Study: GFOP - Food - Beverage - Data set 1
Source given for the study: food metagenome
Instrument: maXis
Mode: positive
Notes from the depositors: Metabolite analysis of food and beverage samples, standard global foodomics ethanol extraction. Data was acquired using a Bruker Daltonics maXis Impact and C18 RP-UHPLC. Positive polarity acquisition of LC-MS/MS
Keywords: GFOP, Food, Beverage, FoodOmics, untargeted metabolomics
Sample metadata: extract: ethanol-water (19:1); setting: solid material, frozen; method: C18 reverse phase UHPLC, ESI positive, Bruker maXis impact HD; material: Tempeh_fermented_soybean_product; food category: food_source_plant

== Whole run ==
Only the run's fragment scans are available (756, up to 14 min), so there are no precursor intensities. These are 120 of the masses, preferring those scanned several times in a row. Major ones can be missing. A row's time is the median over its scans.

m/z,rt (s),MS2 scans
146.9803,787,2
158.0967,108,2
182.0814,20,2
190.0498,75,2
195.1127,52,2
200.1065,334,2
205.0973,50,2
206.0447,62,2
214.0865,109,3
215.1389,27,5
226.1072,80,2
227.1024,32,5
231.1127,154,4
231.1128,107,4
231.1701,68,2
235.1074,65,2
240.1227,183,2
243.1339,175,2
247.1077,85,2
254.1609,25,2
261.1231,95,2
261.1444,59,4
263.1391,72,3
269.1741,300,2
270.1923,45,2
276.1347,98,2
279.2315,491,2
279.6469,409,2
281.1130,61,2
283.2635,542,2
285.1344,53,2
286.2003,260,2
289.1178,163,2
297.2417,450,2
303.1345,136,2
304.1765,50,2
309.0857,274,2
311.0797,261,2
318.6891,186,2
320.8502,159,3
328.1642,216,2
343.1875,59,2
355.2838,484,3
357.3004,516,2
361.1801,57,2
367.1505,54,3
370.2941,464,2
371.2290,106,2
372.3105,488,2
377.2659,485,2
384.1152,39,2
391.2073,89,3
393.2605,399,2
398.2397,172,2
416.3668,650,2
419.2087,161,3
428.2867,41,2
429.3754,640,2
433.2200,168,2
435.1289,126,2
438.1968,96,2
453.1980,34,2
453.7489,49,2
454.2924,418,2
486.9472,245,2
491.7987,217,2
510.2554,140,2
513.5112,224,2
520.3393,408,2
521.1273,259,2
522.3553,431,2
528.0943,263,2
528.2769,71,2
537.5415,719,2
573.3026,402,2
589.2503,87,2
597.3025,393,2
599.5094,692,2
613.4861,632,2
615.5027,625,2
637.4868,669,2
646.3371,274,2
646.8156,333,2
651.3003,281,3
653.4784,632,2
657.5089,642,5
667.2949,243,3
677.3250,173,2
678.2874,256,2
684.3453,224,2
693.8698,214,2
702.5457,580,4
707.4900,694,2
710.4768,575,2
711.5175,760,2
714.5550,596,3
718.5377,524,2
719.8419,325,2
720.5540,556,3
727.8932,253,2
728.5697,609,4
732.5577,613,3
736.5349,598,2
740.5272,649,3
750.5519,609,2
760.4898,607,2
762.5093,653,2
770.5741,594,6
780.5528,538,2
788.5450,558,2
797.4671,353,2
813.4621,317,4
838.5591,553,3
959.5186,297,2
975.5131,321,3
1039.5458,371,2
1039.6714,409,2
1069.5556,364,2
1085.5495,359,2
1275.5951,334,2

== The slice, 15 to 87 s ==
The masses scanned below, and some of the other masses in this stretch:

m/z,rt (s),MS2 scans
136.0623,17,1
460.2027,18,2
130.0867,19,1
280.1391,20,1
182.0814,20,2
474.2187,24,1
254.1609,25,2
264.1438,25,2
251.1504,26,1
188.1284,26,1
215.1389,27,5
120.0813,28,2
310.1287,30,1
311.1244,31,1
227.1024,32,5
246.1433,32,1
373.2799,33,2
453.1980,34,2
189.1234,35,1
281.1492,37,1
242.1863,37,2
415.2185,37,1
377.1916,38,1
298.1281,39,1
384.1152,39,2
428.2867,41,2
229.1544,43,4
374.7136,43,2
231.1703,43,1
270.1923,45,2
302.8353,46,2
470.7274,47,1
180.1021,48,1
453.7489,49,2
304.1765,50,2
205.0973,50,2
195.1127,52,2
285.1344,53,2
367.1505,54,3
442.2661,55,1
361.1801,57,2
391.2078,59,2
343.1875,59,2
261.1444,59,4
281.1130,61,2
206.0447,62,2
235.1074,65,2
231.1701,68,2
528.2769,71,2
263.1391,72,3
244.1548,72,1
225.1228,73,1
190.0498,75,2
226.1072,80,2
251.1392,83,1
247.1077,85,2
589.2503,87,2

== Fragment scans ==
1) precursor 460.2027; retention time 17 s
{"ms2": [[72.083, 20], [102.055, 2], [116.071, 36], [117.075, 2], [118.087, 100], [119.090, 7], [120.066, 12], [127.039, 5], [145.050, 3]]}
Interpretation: By mass alone: 120.066 C4H10NO3+, 118.087 C5H12NO2+, 116.071 C5H10NO2+. Candidate ion formulas, none certain: C17H34NO13+ 0.48; C21H34NO8S+ 0.08.

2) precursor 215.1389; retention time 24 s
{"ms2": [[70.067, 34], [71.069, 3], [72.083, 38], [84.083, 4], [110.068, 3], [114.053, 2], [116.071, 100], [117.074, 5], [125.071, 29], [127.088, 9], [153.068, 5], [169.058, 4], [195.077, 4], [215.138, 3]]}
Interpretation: C10H19N2O3+; most likely C10H18N2O3 as [M+H]+. No structure assigned. Confidence 0.93. Likely class: Carboxylic acids and derivatives. This scan alone may not settle the call.
Annotated peaks:
116.071: C5H10NO2+ (C5H9NO lost)
125.071: C6H9N2O+ (C4H10O2 lost)
127.088: C6H11N2O+ (C4H8O2 lost)
215.138: C10H19N2O3+ precursor

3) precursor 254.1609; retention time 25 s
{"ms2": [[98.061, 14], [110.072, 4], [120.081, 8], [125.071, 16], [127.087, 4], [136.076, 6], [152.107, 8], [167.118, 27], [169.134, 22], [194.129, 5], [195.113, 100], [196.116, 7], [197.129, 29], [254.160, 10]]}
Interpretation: Ion formula probably C11H20N5O2+. Confidence 0.82.
Annotated peaks:
98.061: C5H8NO+ (C6H12N4O lost)
110.072: C5H8N3+ (C6H12N2O2 lost)
120.081: C8H10N+ (C3H10N4O2 lost)
125.071: C6H9N2O+ (C5H11N3O lost)
136.076: C8H10NO+ (C3H10N4O lost)
152.107: C9H14NO+ (C2H6N4O lost)
167.118: C9H15N2O+ (C2H5N3O lost)
169.134: C9H17N2O+ (C2H3N3O lost)
194.129: C10H16N3O+ (CH4N2O lost)
195.113: C10H15N2O2+ (CH5N3 lost)
197.129: C10H17N2O2+ (CH3N3 lost)

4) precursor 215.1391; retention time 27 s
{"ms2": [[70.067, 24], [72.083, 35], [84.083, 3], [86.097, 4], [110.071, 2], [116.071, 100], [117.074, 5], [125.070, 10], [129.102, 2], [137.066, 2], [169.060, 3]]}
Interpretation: C10H19N2O3+; most likely C10H18N2O3 as [M+H]+. No structure assigned. Confidence 0.93. Likely class: Carboxylic acids and derivatives. This scan alone may not settle the call.
Annotated peaks:
116.071: C5H10NO2+ (C5H9NO lost)

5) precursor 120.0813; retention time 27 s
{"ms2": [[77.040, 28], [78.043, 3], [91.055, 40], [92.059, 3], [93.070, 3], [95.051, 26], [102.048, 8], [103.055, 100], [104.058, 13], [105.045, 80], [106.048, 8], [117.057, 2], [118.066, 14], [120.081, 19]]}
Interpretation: The ion is C8H10N+. This scan alone may not settle the call.

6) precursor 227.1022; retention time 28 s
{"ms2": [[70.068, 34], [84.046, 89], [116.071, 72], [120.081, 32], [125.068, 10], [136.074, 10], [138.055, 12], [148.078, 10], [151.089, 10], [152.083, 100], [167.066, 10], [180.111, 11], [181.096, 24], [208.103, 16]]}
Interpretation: C10H15N2O4+; most likely C10H14N2O4 as [M+H]+. No structure assigned. Confidence 0.80. Likely class: Carboxylic acids and derivatives.
Annotated peaks:
116.071: C5H10NO2+ (C5H5NO2 lost)
120.081: C8H10N+ (C2H5NO4 lost)
138.055: C7H8NO2+ (C3H7NO2 lost)
152.083: C9H12O2+•

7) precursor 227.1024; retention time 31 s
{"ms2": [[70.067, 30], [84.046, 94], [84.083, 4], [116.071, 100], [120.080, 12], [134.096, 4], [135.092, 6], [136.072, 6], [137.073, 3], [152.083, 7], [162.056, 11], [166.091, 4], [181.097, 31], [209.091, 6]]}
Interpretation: [M+H]+ of C10H14N2O4; a weak lead is PyroGlu-Pro, O=C1CCC(C(=O)N2CCCC2C(=O)O)N1 or something close to it. Confidence 0.56. Likely class: Carboxylic acids and derivatives.
Annotated peaks:
116.071: C5H10NO2+ (C5H5NO2 lost)
120.080: C8H10N+ (C2H5NO4 lost)
135.092: C8H11N2+ (C2H4O4 lost)
162.056: C9H8NO2+
181.097: C9H13N2O2+ (CH2O2 lost)
209.091: C10H13N2O3+ (H2O lost)

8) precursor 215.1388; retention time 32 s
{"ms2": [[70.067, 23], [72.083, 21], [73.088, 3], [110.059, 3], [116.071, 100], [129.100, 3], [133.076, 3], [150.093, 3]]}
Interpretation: [M+H]+ of C10H18N2O3; probably Valylproline, CC(C)C(N)C(=O)N1CCCC1C(=O)O or a near isomer. Confidence 0.76. Likely class: Carboxylic acids and derivatives.
Annotated peaks:
116.071: C5H10NO2+ (C5H9NO lost)

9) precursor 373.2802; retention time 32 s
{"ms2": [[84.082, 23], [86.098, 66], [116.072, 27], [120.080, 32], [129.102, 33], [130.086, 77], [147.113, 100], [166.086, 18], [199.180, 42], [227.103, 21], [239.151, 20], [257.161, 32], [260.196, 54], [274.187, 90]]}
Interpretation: [M+H]+ of C18H36N4O4; probably isoleucylisoleucyllysine, CCC(C)C(N)C(=O)NC(C(=O)NC(CCCCN)C(=O)O)C(C)CC or a near isomer. Confidence 0.87. Likely class: Polypeptides.
Annotated peaks:
86.098: C5H12N+
116.072: C5H10NO2+
120.080: C8H10N+
129.102: C6H13N2O+
130.086: C6H12NO2+
147.113: C6H15N2O2+
166.086: C9H12NO2+
239.151: C13H21NO3+•
257.161: C11H21N4O3+ (C7H16O lost)
260.196: C12H26N3O3+ (C6H11NO lost)

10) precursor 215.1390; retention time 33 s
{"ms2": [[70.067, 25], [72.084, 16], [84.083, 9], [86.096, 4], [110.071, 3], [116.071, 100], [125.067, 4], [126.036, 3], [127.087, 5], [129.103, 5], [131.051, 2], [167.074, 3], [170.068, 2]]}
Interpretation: [M+H]+ of C10H18N2O3; a weak lead is Valylproline, CC(C)C(N)C(=O)N1CCCC1C(=O)O or something close to it. Confidence 0.57. Likely class: Carboxylic acids and derivatives. This scan alone may not settle the call.
Annotated peaks:
116.071: C5H10NO2+ (C5H9NO lost)
127.087: C6H11N2O+ (C4H8O2 lost)
129.103: C6H13N2O+ (C4H6O2 lost)

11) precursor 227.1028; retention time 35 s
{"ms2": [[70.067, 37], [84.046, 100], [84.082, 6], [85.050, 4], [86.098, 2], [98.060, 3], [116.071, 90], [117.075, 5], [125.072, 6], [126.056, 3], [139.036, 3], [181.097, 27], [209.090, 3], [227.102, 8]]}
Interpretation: The ion is C10H15N2O4+. This scan alone may not settle the call. Much of the strong signal is not assigned to this ion.

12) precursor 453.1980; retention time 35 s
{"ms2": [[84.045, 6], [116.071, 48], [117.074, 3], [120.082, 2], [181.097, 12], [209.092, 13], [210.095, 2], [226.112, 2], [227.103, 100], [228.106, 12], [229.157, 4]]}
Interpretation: Appears at about the same time as scan 7, and the two masses fit one molecule, C10H14N2O4, as [M+H]+ there and [2M+H]+ here. So this ion is probably C20H29N4O8+.
Annotated peaks:
84.045: C4H6NO+
116.071: C5H10NO2+
181.097: C9H13N2O2+
209.092: C10H13N2O3+
227.103: C10H15N2O4+

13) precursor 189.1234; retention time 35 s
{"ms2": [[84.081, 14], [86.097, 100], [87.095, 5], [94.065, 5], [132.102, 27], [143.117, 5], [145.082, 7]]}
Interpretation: The ion is C8H17N2O3+. Confidence 1.00. Likely class: Carboxylic acids and derivatives.
Annotated peaks:
84.081: C5H10N+ (C3H7NO3 lost)
86.097: C5H12N+ (C3H5NO3 lost)
94.065: C6H8N+
132.102: C6H14NO2+ (C2H3NO lost)

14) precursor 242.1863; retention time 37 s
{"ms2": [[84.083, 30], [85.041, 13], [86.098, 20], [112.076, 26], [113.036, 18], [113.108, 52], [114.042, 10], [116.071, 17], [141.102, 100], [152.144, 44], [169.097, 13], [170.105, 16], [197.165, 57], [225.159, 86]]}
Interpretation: C12H24N3O2+; most likely C12H23N3O2 as [M+H]+. No structure assigned. Confidence 0.83.
Chance of each structure for C12H23N3O2 [M+H]+:
3-(4-aminobutyl)-6-(2-methylpropyl)piperazine-2,5-dione, CC(C)CC1NC(=O)C(CCCCN)NC1=O, p=0.25
3-(4-aminobutyl)-6-[(2S)-butan-2-yl]piperazine-2,5-dione, CCC(C)C1NC(=O)C(CCCCN)NC1=O (in silico), p=0.06
not listed, p=0.69
Annotated peaks:
86.098: C5H12N+ (C7H12N2O2 lost)
112.076: C6H10NO+ (C6H14N2O lost)
113.036: C4H5N2O2+ (C8H19N lost)
113.108: C6H13N2+ (C6H11NO2 lost)
116.071: C5H10NO2+ (C7H14N2 lost)
141.102: C7H13N2O+ (C5H11NO lost)
152.144: C10H18N+ (C2H6N2O2 lost)
169.097: C8H13N2O2+ (C4H11N lost)
197.165: C11H21N2O+ (CH3NO lost)
225.159: C12H21N2O2+ (NH3 lost)

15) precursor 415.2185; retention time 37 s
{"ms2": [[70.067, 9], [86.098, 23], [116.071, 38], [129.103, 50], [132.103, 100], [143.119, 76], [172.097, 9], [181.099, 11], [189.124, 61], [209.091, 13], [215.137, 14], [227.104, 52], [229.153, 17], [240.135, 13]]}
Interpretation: C18H31N4O7+; most likely C18H30N4O7 as [M+H]+. No structure assigned. Confidence 0.92.
Annotated peaks:
116.071: C5H10NO2+
129.103: C6H13N2O+
132.103: C6H14NO2+
143.119: C7H15N2O+
172.097: C8H14NO3+
181.099: C9H13N2O2+
189.124: C8H17N2O3+
227.104: C10H15N2O4+ (C8H16N2O3 lost)
240.135: C11H18N3O3+ (C7H13NO4 lost)

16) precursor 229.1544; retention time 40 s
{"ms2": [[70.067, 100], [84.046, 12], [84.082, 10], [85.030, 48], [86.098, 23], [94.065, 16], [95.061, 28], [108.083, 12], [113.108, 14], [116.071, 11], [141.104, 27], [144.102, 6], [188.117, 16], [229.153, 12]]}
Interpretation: Ion formula probably C11H21N2O3+.

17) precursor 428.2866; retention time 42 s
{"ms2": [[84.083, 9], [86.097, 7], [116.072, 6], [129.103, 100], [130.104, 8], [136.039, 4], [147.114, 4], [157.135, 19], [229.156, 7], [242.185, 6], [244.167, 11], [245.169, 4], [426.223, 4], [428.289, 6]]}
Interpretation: By mass alone: 157.135 C8H17N2O+, 86.097 C5H12N+.

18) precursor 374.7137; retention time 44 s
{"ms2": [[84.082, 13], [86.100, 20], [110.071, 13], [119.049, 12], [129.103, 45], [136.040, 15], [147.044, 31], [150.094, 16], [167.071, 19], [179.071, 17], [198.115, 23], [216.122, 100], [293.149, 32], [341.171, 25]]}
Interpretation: Unassigned.

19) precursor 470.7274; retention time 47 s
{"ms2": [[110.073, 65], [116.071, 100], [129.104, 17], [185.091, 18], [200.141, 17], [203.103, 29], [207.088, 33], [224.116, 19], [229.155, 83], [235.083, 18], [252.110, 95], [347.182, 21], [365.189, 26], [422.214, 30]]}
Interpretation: By mass alone: 129.104 C6H13N2O+, 116.071 C5H10NO2+.

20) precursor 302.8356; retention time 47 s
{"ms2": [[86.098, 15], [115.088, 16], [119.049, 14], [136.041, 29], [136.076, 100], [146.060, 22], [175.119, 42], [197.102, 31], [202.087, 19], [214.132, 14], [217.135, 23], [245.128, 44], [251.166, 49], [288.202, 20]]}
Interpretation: By mass alone: 86.098 C5H12N+. Often a marker: 86.098 (leucine or isoleucine immonium); isomers are possible.

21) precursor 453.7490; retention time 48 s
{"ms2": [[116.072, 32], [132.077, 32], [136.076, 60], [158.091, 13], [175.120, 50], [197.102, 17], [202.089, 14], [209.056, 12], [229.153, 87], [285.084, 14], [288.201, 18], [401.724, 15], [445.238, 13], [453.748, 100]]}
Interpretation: By mass alone: 116.072 C5H10NO2+.

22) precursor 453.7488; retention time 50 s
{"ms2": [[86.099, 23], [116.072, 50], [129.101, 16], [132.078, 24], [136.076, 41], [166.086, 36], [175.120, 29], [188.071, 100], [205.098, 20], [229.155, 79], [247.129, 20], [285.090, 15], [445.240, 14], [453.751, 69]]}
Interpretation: By mass alone: 136.076 C8H10NO+. Often a marker: 136.076 (tyrosine immonium); isomers are possible.

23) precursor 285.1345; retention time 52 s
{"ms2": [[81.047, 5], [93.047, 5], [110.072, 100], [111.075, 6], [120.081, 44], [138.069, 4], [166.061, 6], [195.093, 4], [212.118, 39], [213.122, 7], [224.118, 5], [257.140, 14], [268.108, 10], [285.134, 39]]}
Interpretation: The ion is C15H17N4O2+. Confidence 1.00. Likely class: Carboxylic acids and derivatives.
Chance of each structure:
CYCLO(-HIS-PHE), O=C1NC(Cc2cnc[nH]2)C(=O)NC1Cc1ccccc1 as [M+H]+, p=0.49
Phe-his, NC(Cc1ccccc1)C(=O)NC(Cc1cnc[nH]1)C(=O)O as [M+H-H2O]+, p=0.14
not listed, p=0.37
Annotated peaks:
110.072: C5H8N3+ (C10H9NO2 lost)
120.081: C8H10N+ (C7H7N3O2 lost)
166.061: C7H8N3O2+ (C8H9N lost)
195.093: C13H11N2+ (C2H6N2O2 lost)
212.118: C13H14N3+ (C2H3NO2 lost)
224.118: C14H14N3+ (CH3NO2 lost)
257.140: C14H17N4O+ (CO lost)
268.108: C15H14N3O2+ (NH3 lost)
285.134: C15H17N4O2+ precursor

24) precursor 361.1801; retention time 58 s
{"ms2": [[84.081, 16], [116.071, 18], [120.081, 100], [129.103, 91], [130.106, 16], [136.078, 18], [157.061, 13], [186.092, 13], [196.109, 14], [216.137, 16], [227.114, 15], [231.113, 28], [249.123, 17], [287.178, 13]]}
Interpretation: By mass alone: 120.081 C8H10N+, 116.071 C5H10NO2+, 84.081 C5H10N+. Often a marker: 120.081 (phenylalanine immonium), 84.081 (lysine or pipecolate immonium); isomers are possible.

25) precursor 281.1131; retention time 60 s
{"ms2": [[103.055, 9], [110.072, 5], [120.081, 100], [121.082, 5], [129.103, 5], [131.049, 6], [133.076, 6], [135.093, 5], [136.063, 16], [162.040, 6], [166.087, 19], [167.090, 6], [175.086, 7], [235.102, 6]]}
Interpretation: C13H17N2O5+; most likely C13H16N2O5 as [M+H]+. No structure assigned. Confidence 0.93.
Chance of each structure for C13H16N2O5 [M+H]+:
beta-aspartyl-phenylalanine, NC(CC(=O)NC(Cc1ccccc1)C(=O)O)C(=O)O, p=0.54
Asp-Phe, NC(CC(=O)O)C(=O)NC(Cc1ccccc1)C(=O)O, p=0.06
not listed, p=0.40
Annotated peaks:
103.055: C8H7+ (C5H10N2O5 lost)
120.081: C8H10N+ (C5H7NO5 lost)
129.103: C6H13N2O+ (C7H4O4 lost)
131.049: C9H7O+ (C4H10N2O4 lost)
133.076: C8H9N2+ (C5H8O5 lost)
135.093: C8H11N2+ (C5H6O5 lost)
136.063: C7H8N2O+•
162.040: C5H8NO5+ (C8H9N lost)
166.087: C9H12NO2+ (C4H5NO3 lost)
175.086: C10H11N2O+ (C3H6O4 lost)

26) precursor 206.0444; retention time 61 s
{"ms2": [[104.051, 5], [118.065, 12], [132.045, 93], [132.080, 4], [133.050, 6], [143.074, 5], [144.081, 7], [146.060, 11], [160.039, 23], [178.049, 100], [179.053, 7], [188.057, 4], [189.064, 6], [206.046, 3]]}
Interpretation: Likely xanthurenic acid, O=C(O)c1cc(O)c2cccc(O)c2n1 (C10H7NO4, [M+H]+). Confidence 0.73. Likely class: Quinolines and derivatives.
Chance of each structure for C10H7NO4 [M+H]+:
xanthurenic acid, O=C(O)c1cc(O)c2cccc(O)c2n1, p=0.73
not listed, p=0.27
Annotated peaks:
118.065: C8H8N+ (C2O4 lost)
132.045: C8H6NO+ (C2H2O3 lost)
160.039: C9H6NO2+ (CH2O2 lost)
178.049: C9H8NO3+ (CO lost)
206.046: C10H8NO4+ precursor

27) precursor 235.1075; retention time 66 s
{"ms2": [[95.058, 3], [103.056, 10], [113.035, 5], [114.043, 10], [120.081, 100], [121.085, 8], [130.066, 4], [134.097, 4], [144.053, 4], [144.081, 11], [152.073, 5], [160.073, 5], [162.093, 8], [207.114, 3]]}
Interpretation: C12H15N2O3+; most likely C12H14N2O3 as [M+H]+. No structure assigned. Confidence 0.96. Likely class: Carboxylic acids and derivatives.
Chance of each structure for C12H14N2O3 [M+H]+:
CYCLO(-PHE-SER), O=C1NC(Cc2ccccc2)C(=O)NC1CO, p=0.43
6-benzyl-3-hydroxy-3-methylpiperazine-2,5-dione, CC1(O)NC(=O)C(Cc2ccccc2)NC1=O, p=0.06
NC(CO)C1=NC(Cc2ccccc2)C(=O)O1 (in silico), p=0.03
not listed, p=0.48
Annotated peaks:
103.056: C8H7+ (C4H8N2O3 lost)
113.035: C4H5N2O2+ (C8H10O lost)
120.081: C8H10N+ (C4H5NO3 lost)
130.066: C9H8N+ (C3H7NO3 lost)
144.081: C10H10N+ (C2H5NO3 lost)
162.093: C10H12NO+ (C2H3NO2 lost)

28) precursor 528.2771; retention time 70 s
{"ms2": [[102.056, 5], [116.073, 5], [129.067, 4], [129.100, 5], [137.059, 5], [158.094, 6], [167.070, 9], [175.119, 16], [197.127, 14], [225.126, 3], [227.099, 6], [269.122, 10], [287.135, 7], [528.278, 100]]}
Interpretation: C22H38N7O8+; most likely C22H37N7O8 as [M+H]+. No structure assigned. Confidence 0.74. Likely class: Polypeptides.
Annotated peaks:
102.056: C4H8NO2+
137.059: C6H7N3O+•
167.070: C9H11O3+
175.119: C6H15N4O2+
197.127: C8H15N5O+•
225.126: C14H15N3+•
227.099: C5H15N4O6+
287.135: C11H19N4O5+
528.278: C22H38N7O8+ precursor

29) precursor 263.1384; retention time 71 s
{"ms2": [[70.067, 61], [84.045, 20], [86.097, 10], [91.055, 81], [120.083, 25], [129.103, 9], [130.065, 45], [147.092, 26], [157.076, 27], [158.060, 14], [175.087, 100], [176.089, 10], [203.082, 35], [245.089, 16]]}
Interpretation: C14H19N2O3+; most likely C14H18N2O3 as [M+H]+. No structure assigned. Confidence 0.91. Likely class: Carboxylic acids and derivatives.
Chance of each structure for C14H18N2O3 [M+H]+:
Prolylyphenylalanine, O=C(O)C(Cc1ccccc1)NC(=O)C1CCCN1, p=0.25
not listed, p=0.75
Annotated peaks:
84.045: C4H6NO+ (C10H13NO2 lost)
86.097: C5H12N+ (C9H7NO3 lost)
91.055: C7H7+ (C7H12N2O3 lost)
129.103: C6H13N2O+ (C8H6O2 lost)
130.065: C9H8N+ (C5H11NO3 lost)
147.092: C9H11N2+ (C5H8O3 lost)
157.076: C10H9N2+ (C4H10O3 lost)
158.060: C10H8NO+ (C4H11NO2 lost)
175.087: C10H11N2O+ (C4H8O2 lost)
203.082: C11H11N2O2+ (C3H8O lost)

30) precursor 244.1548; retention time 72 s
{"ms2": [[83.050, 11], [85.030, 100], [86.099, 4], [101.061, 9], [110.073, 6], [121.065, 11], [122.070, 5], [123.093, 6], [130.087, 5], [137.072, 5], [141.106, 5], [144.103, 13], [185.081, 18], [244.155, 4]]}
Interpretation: acylcarnitine; CAR 5:1; C12H21NO4; [M+H]+.
Annotated peaks:
83.050: C5H7O+ (C7H15NO3 lost)
121.065: C8H9O+
130.087: C6H12NO2+ (C6H10O2 lost)
144.103: C7H14NO2+ (C5H8O2 lost)
185.081: C9H13O4+ (C3H9N lost)
244.155: C12H22NO4+ precursor

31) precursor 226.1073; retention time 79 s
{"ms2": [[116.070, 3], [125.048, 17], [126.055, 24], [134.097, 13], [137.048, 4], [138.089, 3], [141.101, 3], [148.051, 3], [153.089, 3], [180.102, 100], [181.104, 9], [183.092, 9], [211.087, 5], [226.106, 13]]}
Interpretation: C11H16NO4+; most likely C11H15NO4 as [M+H]+. No structure assigned. Confidence 0.98. Likely class: Carboxylic acids and derivatives.
Chance of each structure for C11H15NO4 [M+H]+:
CC(C)C(Nc1ccc(O)c(O)c1)C(=O)O (in silico), p=0.13
2-(2-amino-3-hydroxyphenoxy)pentanoic acid, CCCC(Oc1cccc(O)c1N)C(=O)O, p=0.04
not listed, p=0.83
Annotated peaks:
125.048: C6H7NO2+•
126.055: C6H8NO2+ (C5H8O2 lost)
134.097: C9H12N+ (C2H4O4 lost)
180.102: C10H14NO2+ (CH2O2 lost)
226.106: C11H16NO4+ precursor

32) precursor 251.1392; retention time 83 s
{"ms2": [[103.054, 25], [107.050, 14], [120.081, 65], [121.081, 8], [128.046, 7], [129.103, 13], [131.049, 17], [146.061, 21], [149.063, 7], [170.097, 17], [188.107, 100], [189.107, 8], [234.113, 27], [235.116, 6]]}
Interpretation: C13H19N2O3+; most likely C13H18N2O3 as [M+H]+. No structure assigned. Confidence 0.92. Likely class: Carboxylic acids and derivatives.
Chance of each structure:
2-(4-aminobutanoylamino)-3-phenylpropanoic acid, NCCCC(=O)NC(Cc1ccccc1)C(=O)O as [M+H]+ (in silico), p=0.22
2-(but-3-enoylamino)-3-phenylpropanoic acid, C=CCC(=O)NC(Cc1ccccc1)C(=O)O as [M+NH4]+, p=0.05
not listed, p=0.73
Annotated peaks:
103.054: C8H7+ (C5H12N2O3 lost)
107.050: C7H7O+ (C6H12N2O2 lost)
120.081: C8H10N+ (C5H9NO3 lost)
129.103: C6H13N2O+ (C7H6O2 lost)
131.049: C9H7O+ (C4H12N2O2 lost)
146.061: C9H8NO+ (C4H11NO2 lost)
170.097: C12H12N+
188.107: C12H14NO+ (CH5NO2 lost)
234.113: C13H16NO3+ (NH3 lost)

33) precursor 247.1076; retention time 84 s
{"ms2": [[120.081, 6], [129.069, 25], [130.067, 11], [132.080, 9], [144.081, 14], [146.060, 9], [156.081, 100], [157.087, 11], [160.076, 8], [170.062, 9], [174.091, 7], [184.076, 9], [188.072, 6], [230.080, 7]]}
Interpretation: C13H15N2O3+; most likely C13H14N2O3 as [M+H]+. No structure assigned. Confidence 0.98.
Chance of each structure for C13H14N2O3 [M+H]+:
O=C(O)C1Cc2c([nH]c3ccccc23)C(CO)N1, p=0.38
3-(2-acetyl-1H-indol-3-yl)-2-aminopropanoic acid, CC(=O)c1[nH]c2ccccc2c1CC(N)C(=O)O, p=0.04
3-(3-acetylindol-3-yl)-2-aminopropanoic acid, CC(=O)C1(CC(N)C(=O)O)C=Nc2ccccc21, p=0.03
not listed, p=0.55
Annotated peaks:
120.081: C8H10N+ (C5H5NO3 lost)
129.069: C10H9+ (C3H6N2O3 lost)
130.067: C9H8N+ (C4H7NO3 lost)
144.081: C10H10N+ (C3H5NO3 lost)
146.060: C9H8NO+ (C4H7NO2 lost)
156.081: C11H10N+ (C2H5NO3 lost)
160.076: C10H10NO+ (C3H5NO2 lost)
170.062: C11H8NO+ (C2H7NO2 lost)
174.091: C11H12NO+ (C2H3NO2 lost)
184.076: C12H10NO+ (CH5NO2 lost)
188.072: C11H10NO2+ (C2H5NO lost)
230.080: C13H12NO3+ (NH3 lost)

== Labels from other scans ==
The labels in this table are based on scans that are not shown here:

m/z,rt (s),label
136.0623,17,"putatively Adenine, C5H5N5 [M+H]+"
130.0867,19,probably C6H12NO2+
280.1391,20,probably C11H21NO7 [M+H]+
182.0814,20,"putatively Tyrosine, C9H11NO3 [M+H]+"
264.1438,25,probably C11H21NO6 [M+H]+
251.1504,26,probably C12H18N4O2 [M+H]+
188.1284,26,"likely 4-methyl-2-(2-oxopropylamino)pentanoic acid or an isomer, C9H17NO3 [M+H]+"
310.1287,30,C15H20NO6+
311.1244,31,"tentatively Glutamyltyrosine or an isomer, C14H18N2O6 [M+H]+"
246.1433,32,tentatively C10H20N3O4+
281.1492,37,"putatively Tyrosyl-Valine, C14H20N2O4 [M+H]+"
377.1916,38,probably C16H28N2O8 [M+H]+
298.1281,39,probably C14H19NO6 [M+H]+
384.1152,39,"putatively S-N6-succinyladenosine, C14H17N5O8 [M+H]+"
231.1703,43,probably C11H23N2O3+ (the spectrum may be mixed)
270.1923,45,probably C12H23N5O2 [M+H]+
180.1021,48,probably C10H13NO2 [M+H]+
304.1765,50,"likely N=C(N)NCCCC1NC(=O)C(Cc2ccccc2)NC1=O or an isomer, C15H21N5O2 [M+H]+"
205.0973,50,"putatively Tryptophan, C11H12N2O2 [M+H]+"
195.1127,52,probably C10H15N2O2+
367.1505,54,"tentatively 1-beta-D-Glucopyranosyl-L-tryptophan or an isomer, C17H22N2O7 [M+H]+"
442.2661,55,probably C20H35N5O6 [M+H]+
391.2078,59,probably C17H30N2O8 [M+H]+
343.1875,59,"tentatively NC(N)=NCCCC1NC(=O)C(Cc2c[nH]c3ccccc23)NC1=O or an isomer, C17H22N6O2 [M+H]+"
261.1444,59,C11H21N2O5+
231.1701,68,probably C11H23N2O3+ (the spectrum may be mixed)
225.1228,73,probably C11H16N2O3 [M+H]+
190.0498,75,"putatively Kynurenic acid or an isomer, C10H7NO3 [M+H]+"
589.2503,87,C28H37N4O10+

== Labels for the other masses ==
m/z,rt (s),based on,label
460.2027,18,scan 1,unassigned
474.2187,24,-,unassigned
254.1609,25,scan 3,tentatively C11H20N5O2+
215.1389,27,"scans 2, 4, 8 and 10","likely Valylproline or an isomer, C10H18N2O3 [M+H]+"
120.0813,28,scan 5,probably C8H10N+
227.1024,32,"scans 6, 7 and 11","tentatively PyroGlu-Pro or an isomer, C10H14N2O4 [M+H]+"
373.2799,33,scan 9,"likely isoleucylisoleucyllysine or an isomer, C18H36N4O4 [M+H]+"
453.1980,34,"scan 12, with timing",probably [2M+H]+ of the molecule that gives 227.1024 (tentatively PyroGlu-Pro or an isomer)
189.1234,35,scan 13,C8H17N2O3+
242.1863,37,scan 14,probably C12H23N3O2 [M+H]+
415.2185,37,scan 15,probably C18H30N4O7 [M+H]+
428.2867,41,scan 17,unassigned
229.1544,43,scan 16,tentatively C11H21N2O3+
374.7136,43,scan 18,unassigned
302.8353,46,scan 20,unassigned
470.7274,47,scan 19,unassigned
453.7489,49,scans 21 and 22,unassigned
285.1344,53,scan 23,C15H17N4O2+
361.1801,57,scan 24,unassigned
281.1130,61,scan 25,probably C13H16N2O5 [M+H]+
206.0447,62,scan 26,"likely xanthurenic acid, C10H7NO4 [M+H]+"
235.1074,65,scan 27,probably C12H14N2O3 [M+H]+
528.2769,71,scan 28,probably C22H37N7O8 [M+H]+
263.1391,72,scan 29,probably C14H18N2O3 [M+H]+
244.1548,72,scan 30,"CAR 5:1, C12H21NO4 [M+H]+"
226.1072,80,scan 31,probably C11H15NO4 [M+H]+
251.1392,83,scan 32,probably C13H18N2O3 [M+H]+
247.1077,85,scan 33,probably C13H14N2O3 [M+H]+

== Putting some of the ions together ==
- At 32 s, 2 masses probably come from one molecule, tentatively PyroGlu-Pro or an isomer (C10H14N2O4): 227.1024 [M+H]+ and 453.1980 [2M+H]+.